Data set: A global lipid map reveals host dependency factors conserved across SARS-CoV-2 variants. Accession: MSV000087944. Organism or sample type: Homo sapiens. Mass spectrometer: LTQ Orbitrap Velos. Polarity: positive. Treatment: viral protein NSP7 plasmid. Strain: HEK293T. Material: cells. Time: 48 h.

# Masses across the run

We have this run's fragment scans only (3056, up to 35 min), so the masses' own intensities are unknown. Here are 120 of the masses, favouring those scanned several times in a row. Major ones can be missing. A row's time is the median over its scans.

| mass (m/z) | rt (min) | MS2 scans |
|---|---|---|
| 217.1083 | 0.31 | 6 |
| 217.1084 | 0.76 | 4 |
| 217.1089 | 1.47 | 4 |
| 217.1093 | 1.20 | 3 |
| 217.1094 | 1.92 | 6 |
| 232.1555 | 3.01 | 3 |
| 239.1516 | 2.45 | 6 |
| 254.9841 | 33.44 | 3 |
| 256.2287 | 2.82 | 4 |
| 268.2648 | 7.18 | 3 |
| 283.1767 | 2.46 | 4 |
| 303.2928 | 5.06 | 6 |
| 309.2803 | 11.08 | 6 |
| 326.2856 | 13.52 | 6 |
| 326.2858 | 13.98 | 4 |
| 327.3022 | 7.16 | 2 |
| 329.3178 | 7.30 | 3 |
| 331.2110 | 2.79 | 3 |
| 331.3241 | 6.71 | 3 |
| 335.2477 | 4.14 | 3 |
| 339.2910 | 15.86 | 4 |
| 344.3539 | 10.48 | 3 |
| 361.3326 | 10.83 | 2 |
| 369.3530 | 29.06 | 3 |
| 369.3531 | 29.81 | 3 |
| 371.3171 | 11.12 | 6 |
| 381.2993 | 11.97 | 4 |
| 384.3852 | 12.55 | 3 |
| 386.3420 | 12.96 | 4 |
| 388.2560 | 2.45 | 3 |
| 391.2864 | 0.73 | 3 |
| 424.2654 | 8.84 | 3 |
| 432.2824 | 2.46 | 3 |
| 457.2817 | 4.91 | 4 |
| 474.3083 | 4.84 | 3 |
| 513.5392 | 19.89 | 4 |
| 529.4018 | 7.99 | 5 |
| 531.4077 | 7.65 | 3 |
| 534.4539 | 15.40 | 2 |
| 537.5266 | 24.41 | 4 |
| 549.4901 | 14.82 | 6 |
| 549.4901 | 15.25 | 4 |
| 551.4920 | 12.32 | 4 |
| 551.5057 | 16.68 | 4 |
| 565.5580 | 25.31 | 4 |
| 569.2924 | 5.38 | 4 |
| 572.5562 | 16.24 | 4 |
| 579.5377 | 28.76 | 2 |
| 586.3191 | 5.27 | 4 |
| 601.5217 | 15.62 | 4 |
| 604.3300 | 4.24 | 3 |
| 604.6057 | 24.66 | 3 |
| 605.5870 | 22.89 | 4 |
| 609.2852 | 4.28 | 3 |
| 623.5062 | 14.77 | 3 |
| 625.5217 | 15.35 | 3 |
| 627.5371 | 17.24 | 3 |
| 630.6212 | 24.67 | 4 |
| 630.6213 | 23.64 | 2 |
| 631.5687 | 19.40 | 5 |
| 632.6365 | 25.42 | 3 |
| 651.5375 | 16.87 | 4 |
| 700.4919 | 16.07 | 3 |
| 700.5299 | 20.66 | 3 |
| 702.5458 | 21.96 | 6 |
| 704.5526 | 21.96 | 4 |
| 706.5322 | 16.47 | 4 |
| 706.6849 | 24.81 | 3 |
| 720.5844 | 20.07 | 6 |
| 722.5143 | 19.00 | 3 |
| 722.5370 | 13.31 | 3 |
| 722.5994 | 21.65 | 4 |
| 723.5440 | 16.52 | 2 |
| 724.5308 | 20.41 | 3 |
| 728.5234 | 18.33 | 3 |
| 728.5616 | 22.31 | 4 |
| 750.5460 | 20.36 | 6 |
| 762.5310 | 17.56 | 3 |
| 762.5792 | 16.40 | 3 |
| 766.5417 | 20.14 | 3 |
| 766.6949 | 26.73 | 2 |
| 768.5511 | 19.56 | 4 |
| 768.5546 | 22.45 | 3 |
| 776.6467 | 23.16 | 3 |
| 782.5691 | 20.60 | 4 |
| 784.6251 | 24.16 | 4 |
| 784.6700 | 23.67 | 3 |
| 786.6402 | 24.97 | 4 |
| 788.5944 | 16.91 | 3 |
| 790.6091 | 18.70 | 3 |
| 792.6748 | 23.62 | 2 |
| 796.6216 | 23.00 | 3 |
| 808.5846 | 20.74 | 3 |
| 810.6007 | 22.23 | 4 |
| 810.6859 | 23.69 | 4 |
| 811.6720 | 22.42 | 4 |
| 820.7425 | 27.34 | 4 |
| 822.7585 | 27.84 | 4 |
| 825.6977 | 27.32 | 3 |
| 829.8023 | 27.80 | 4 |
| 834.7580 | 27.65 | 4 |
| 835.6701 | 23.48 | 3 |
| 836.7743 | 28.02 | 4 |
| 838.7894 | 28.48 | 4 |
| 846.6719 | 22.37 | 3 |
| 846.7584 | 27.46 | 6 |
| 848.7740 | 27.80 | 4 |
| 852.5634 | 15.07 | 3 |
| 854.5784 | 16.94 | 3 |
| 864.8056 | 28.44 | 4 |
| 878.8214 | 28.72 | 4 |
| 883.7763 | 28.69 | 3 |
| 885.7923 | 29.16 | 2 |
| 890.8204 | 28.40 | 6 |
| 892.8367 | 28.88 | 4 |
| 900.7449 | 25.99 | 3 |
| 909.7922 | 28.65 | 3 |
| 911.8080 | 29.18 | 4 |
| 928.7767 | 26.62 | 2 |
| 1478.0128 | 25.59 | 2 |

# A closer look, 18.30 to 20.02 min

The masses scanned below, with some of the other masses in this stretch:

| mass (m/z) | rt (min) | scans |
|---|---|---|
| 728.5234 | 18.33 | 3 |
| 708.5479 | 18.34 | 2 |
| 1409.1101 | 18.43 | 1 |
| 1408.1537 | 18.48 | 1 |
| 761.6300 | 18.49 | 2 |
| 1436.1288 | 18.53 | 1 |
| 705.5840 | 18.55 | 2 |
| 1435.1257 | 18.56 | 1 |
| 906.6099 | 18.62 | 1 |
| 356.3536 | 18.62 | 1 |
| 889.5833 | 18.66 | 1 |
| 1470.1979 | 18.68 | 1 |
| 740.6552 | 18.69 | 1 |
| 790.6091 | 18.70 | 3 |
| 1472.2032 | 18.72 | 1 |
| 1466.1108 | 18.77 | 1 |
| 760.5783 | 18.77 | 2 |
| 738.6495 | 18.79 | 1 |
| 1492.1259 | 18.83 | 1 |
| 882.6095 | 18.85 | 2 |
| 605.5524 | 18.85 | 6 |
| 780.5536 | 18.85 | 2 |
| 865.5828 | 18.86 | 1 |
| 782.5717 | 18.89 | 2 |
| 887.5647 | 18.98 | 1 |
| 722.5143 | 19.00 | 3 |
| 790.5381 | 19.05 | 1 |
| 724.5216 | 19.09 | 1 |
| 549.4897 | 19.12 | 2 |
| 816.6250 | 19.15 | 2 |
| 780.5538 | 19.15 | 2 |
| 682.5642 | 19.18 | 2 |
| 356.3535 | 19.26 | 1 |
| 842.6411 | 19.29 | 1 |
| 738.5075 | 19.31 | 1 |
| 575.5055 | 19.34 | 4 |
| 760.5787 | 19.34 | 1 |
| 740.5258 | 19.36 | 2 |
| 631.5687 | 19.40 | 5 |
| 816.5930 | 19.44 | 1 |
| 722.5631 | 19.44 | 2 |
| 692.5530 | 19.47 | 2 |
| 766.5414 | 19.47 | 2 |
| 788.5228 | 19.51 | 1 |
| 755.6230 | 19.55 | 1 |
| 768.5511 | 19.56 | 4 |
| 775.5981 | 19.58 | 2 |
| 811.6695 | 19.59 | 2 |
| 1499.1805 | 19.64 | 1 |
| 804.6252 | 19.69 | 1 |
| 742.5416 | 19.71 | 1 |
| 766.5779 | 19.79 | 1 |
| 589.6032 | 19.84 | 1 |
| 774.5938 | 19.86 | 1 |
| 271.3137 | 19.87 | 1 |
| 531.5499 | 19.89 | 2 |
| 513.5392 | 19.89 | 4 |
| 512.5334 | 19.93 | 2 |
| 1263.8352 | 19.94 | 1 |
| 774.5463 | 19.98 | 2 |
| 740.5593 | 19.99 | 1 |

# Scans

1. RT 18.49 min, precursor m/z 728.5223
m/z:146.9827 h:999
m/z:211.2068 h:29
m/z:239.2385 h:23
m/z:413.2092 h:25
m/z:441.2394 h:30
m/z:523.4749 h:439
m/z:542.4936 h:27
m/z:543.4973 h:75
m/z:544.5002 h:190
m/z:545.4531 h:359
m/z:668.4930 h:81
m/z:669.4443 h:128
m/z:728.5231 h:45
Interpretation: Likely formula C38H76NO8P ([M+Na]+, ion C38H76NNaO8P+).
Peaks: 728.5231 C38H76NNaO8P+ (precursor); 523.4749 C33H63O4+; 146.9827 C2H5NaO4P+

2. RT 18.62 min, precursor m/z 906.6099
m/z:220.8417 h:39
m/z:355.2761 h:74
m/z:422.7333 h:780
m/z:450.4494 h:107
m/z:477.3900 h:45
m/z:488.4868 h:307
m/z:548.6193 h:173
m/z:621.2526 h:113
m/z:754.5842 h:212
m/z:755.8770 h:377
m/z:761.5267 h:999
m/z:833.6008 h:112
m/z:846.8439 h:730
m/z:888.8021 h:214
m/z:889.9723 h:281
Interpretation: Best ion formula, uncertain: C47H89NO13P+. Another ion of the same compound would help confirm this.

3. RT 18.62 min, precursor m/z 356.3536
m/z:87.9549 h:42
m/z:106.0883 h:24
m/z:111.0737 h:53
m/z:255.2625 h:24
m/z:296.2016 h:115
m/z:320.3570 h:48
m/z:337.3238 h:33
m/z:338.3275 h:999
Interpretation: Best ion formula, uncertain: C22H46NO2+. Some main peaks are unassigned, so the spectrum may be mixed.

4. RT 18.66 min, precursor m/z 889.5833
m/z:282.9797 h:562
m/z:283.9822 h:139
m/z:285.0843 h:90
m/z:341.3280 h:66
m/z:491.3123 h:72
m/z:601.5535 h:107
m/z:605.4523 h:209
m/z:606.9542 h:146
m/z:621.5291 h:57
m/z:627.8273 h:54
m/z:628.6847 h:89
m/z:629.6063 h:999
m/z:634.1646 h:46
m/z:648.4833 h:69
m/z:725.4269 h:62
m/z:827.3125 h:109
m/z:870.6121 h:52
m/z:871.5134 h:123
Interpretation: Best ion formula, uncertain: C47H86O13P+. A better scan would help confirm this.
Peaks: 725.4269 C35H66O13P+ loss of C12H20; 629.6063 C46H77+

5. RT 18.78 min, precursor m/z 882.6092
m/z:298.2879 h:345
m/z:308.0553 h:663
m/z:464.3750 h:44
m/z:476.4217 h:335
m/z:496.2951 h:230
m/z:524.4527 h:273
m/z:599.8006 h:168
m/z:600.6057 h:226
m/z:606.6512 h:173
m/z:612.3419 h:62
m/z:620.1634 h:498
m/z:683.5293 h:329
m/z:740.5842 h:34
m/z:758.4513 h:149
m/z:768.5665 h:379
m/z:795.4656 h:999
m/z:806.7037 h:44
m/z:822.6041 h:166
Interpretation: Best ion formula, uncertain: C45H89NO13P+. Another ion of the same compound would help confirm this.

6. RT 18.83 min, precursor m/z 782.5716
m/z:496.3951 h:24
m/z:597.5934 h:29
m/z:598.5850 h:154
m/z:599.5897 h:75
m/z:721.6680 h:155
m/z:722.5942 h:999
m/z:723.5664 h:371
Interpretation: Best ion formula, uncertain: C44H81NO8P+. A better scan would help confirm this.

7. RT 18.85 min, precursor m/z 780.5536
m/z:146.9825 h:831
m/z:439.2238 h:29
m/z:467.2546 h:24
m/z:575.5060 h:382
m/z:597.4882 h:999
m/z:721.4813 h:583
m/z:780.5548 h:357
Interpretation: Likely formula C42H80NO8P ([M+Na]+, ion C42H80NNaO8P+).
Peaks: 780.5548 C42H80NNaO8P+ (precursor); 721.4813 C39H71NaO8P+ loss of C3H9N; 575.5060 C37H67O4+; 146.9825 C2H5NaO4P+

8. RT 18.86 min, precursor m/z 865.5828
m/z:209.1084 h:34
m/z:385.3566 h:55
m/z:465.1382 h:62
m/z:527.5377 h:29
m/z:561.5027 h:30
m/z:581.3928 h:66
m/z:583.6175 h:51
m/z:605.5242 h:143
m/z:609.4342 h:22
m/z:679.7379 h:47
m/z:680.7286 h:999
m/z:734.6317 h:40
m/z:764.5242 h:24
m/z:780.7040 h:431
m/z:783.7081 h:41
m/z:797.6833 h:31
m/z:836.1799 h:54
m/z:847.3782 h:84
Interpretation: Best ion formula, uncertain: C45H86O13P+. Another ion of the same compound would help confirm this. Some main peaks are unassigned, so the spectrum may be mixed.

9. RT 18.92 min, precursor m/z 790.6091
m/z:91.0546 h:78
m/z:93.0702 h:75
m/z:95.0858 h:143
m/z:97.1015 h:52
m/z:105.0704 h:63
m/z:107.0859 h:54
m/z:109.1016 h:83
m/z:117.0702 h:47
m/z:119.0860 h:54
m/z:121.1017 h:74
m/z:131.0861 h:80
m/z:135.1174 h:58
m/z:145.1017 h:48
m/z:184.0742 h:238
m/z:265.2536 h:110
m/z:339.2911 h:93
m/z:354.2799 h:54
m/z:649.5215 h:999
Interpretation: Fragments with one fitting formula: 135.1174 C10H15+, 131.0861 C10H11+, 121.1017 C9H13+, 119.0860 C9H11+, 109.1016 C8H13+, 107.0859 C8H11+, 105.0704 C8H9+, 97.1015 C7H13+, 95.0858 C7H11+, 93.0702 C7H9+, 91.0546 C7H7+.

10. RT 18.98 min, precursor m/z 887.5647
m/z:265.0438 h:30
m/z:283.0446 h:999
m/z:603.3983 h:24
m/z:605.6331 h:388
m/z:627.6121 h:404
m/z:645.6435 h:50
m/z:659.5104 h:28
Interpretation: Likely formula C45H85O13P ([M+Na]+, ion C45H85NaO13P+). A better scan would help confirm this.
Peaks: 627.6121 C43H79O2+

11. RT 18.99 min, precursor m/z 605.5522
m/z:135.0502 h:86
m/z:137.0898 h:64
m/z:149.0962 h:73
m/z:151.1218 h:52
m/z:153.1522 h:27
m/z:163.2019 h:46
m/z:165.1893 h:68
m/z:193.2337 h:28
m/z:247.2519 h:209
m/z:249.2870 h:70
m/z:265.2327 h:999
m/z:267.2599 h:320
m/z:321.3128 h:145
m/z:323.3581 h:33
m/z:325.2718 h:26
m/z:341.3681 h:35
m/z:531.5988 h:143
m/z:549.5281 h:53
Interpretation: Best ion formula, uncertain: C39H73O4+. A better scan would help confirm this. Some main peaks are unassigned, so the spectrum may be mixed.

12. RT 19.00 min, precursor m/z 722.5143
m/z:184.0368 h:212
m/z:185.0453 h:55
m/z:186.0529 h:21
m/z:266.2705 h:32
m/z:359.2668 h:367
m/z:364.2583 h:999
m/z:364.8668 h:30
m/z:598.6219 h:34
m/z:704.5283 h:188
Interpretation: Composition C41H73NO7P+; not identified further. A better scan would help confirm this.

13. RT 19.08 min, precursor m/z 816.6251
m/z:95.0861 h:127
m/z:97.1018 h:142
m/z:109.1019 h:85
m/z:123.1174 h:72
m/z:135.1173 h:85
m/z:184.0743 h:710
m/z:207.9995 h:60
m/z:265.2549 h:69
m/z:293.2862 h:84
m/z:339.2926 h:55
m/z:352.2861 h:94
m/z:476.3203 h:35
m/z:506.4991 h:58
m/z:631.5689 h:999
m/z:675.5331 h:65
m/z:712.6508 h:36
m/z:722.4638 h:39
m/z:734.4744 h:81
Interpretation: Fragments with one fitting formula: 135.1173 C10H15+, 123.1174 C9H15+, 109.1019 C8H13+, 97.1018 C7H13+, 95.0861 C7H11+.

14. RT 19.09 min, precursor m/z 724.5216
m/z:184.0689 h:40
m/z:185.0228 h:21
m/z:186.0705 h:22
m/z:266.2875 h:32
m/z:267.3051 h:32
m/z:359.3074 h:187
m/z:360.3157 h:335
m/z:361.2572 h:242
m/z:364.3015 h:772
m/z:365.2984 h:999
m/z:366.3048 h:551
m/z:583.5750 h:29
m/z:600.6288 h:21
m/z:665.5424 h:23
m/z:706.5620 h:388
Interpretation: Best ion formula, uncertain: C41H73NO7P+. What was isolated is the M+2 isotope of that ion.

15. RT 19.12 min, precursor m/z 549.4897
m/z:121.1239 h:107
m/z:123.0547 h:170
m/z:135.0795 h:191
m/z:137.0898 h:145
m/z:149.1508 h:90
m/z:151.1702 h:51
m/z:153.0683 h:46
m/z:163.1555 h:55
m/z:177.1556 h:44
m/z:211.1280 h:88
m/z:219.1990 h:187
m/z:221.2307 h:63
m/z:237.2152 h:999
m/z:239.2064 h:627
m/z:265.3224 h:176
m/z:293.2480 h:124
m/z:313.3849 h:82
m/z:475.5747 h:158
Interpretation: Composition C35H65O4+; not identified further. A better scan would help confirm this. Some main peaks are unassigned, so the spectrum may be mixed.

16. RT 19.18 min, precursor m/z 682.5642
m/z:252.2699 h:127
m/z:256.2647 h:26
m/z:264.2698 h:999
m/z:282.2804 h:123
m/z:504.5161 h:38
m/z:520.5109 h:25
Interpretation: Probably HexCer 34:1;O2, C40H77NO8, as [M+H-H2O]+.
Peaks: 282.2804 C18H36NO+; 264.2698 C18H34N+; 252.2699 C17H34N+

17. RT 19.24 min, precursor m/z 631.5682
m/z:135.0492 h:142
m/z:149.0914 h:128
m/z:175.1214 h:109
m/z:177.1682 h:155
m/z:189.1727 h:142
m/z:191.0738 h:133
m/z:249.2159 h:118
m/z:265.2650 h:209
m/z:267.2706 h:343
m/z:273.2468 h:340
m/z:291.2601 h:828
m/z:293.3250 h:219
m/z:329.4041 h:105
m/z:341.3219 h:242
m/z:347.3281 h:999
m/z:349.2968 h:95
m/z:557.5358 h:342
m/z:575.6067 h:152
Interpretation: Best ion formula, uncertain: C41H75O4+. Some main peaks are unassigned, so the spectrum may be mixed.

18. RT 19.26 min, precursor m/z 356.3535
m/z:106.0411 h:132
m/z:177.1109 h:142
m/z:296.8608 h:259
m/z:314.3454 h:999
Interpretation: Best ion formula, uncertain: C22H46NO2+.

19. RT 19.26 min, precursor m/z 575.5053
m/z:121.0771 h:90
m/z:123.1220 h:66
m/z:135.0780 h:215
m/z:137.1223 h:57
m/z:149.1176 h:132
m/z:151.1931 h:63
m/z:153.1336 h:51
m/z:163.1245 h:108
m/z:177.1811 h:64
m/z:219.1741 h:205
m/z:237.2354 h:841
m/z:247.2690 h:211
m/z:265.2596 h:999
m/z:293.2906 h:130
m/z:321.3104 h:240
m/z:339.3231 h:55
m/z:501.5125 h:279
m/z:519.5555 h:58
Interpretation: Best ion formula, uncertain: C37H67O4+. A better scan would help confirm this. Some main peaks are unassigned, so the spectrum may be mixed.

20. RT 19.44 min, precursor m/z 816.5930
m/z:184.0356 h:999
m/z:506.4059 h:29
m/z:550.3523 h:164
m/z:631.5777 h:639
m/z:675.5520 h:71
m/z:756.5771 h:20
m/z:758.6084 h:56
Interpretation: Best ion formula, uncertain: C48H83NO7P+. A better scan would help confirm this.

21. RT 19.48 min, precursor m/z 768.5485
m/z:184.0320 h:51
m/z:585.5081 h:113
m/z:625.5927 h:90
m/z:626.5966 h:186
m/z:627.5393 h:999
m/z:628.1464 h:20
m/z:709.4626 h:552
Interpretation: Probably PE 38:5, C43H76NO8P, as [M+H]+. What was isolated is the M+2 isotope of that ion.

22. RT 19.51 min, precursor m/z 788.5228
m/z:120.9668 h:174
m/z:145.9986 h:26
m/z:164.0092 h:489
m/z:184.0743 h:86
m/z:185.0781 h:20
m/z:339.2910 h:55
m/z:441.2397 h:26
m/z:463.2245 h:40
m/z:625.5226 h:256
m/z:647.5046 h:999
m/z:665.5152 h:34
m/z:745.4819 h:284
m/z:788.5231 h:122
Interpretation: Best ion formula, uncertain: C43H76NNaO8P+. Class: Glycerophospholipids.
Peaks: 788.5231 C43H76NNaO8P+ (precursor); 745.4819 C41H71NaO8P+ loss of C2H5N; 625.5226 C41H69O4+ loss of C2H7NNaO4P; 339.2910 C21H39O3+; 164.0092 C2H8NNaO4P+

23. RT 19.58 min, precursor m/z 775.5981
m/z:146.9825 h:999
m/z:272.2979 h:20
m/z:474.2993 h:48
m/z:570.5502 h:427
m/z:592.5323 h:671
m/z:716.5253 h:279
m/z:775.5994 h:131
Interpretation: Composition C42H84N2O8P+; not identified further. A better scan would help confirm this.
Peaks: 775.5994 C42H84N2O8P+ (precursor); 716.5253 C39H75NO8P+ loss of C3H9N; 592.5323 C37H70NO4+ loss of C5H14NO4P; 570.5502 C35H72NO4+; 474.2993 C24H45NO6P+

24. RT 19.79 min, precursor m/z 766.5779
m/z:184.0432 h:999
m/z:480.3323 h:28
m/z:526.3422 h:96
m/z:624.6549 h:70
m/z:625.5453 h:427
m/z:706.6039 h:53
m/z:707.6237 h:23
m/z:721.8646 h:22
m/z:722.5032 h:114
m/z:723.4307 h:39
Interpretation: Best ion formula, uncertain: C44H81NO7P+.

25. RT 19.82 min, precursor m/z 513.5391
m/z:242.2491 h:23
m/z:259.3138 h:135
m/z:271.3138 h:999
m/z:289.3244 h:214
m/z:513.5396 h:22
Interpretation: Reads as inorganic or metal-containing ion. A better scan would help confirm this.

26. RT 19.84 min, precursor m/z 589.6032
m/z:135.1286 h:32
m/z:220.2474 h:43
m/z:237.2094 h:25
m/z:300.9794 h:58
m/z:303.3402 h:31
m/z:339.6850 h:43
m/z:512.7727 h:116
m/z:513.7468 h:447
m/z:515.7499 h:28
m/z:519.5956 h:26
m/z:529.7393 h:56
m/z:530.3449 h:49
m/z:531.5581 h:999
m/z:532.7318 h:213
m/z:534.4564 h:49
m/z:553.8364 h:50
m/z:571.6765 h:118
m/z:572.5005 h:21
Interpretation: Reads as inorganic or metal-containing ion.

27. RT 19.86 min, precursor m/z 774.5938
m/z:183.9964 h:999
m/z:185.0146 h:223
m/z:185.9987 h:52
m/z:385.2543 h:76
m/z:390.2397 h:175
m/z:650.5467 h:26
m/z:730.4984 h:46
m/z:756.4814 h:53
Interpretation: Best ion formula, uncertain: C46H80NO8+. A better scan would help confirm this. Some main peaks are unassigned, so the spectrum may be mixed.

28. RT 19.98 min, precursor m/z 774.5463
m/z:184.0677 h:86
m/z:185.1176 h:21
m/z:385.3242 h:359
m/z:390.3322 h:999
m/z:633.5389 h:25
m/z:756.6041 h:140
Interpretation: Best ion formula, uncertain: C45H77NO7P+. A better scan would help confirm this.

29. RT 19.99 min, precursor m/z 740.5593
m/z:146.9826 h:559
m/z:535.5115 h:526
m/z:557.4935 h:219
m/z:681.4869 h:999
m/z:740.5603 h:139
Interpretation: Tentatively the lipid PC O-32:1 (C40H80NO7P, [M+Na]+).
Peaks: 740.5603 C40H80NNaO7P+ (precursor); 681.4869 C37H71NaO7P+ loss of C3H9N; 557.4935 C35H66NaO3+ loss of C5H14NO4P; 535.5115 C35H67O3+; 146.9826 C2H5NaO4P+

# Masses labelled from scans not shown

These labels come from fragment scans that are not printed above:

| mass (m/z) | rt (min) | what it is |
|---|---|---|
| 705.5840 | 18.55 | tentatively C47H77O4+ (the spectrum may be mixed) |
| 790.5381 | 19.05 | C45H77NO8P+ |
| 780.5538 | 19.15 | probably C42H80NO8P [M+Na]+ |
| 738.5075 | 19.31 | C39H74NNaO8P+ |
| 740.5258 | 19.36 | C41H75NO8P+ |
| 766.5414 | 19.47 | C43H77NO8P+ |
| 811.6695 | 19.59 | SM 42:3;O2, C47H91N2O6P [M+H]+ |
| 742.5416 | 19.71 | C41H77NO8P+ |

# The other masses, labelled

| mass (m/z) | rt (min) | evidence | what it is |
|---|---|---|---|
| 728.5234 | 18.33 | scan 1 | probably C38H76NO8P [M+Na]+ |
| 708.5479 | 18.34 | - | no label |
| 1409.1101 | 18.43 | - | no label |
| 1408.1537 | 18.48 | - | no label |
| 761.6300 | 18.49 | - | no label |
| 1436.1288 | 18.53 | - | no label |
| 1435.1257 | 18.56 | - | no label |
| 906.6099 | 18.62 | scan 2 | tentatively C47H89NO13P+ |
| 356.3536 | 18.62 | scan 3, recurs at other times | tentatively C22H46NO2+ (the spectrum may be mixed) (perhaps background, or a peak's tail) |
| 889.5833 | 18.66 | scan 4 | tentatively C47H86O13P+ |
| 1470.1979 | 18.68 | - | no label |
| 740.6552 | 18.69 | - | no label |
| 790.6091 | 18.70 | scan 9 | no label |
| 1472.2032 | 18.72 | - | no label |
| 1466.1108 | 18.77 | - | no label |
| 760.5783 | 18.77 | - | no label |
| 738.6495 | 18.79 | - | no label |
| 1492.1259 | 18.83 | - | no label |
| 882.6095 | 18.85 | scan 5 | tentatively C45H89NO13P+ |
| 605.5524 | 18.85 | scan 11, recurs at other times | tentatively C39H73O4+ (the spectrum may be mixed) (perhaps background, or a peak's tail) |
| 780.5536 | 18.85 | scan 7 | probably C42H80NO8P [M+Na]+ |
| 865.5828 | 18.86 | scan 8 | tentatively C45H86O13P+ (the spectrum may be mixed) |
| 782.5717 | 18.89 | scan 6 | tentatively C44H81NO8P+ |
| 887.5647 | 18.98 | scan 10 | probably C45H85O13P [M+Na]+ |
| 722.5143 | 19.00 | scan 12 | probably C41H73NO7P+ |
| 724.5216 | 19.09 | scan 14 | perhaps an isotope peak of C41H73NO7P+ |
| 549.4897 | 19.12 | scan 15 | probably C35H65O4+ (the spectrum may be mixed) |
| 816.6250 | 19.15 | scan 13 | no label |
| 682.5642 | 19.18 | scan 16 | likely HexCer 34:1;O2, C40H77NO8 [M+H-H2O]+ |
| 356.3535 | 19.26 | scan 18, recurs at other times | tentatively C22H46NO2+ (perhaps background, or a peak's tail) |
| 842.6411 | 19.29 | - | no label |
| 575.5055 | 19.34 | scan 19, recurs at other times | tentatively C37H67O4+ (the spectrum may be mixed) (perhaps background, or a peak's tail) |
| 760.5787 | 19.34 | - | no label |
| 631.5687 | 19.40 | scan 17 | tentatively C41H75O4+ (the spectrum may be mixed) |
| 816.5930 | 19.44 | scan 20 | tentatively C48H83NO7P+ |
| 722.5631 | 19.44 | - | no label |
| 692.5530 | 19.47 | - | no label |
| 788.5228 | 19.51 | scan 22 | tentatively C43H76NNaO8P+ |
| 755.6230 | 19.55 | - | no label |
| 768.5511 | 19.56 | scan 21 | perhaps an isotope peak of C43H77NO8P+ |
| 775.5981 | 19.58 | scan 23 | probably C42H84N2O8P+ |
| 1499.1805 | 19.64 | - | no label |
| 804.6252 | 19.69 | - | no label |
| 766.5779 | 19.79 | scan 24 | tentatively C44H81NO7P+ |
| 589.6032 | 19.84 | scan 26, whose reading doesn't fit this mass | no label |
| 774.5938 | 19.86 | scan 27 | tentatively C46H80NO8+ (the spectrum may be mixed) |
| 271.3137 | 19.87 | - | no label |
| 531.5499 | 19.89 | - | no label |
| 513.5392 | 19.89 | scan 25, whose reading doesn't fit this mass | no label |
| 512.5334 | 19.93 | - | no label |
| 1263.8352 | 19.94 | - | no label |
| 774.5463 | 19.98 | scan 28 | tentatively C45H77NO7P+ |
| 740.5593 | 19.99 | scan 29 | tentatively PC O-32:1, C40H80NO7P [M+Na]+ |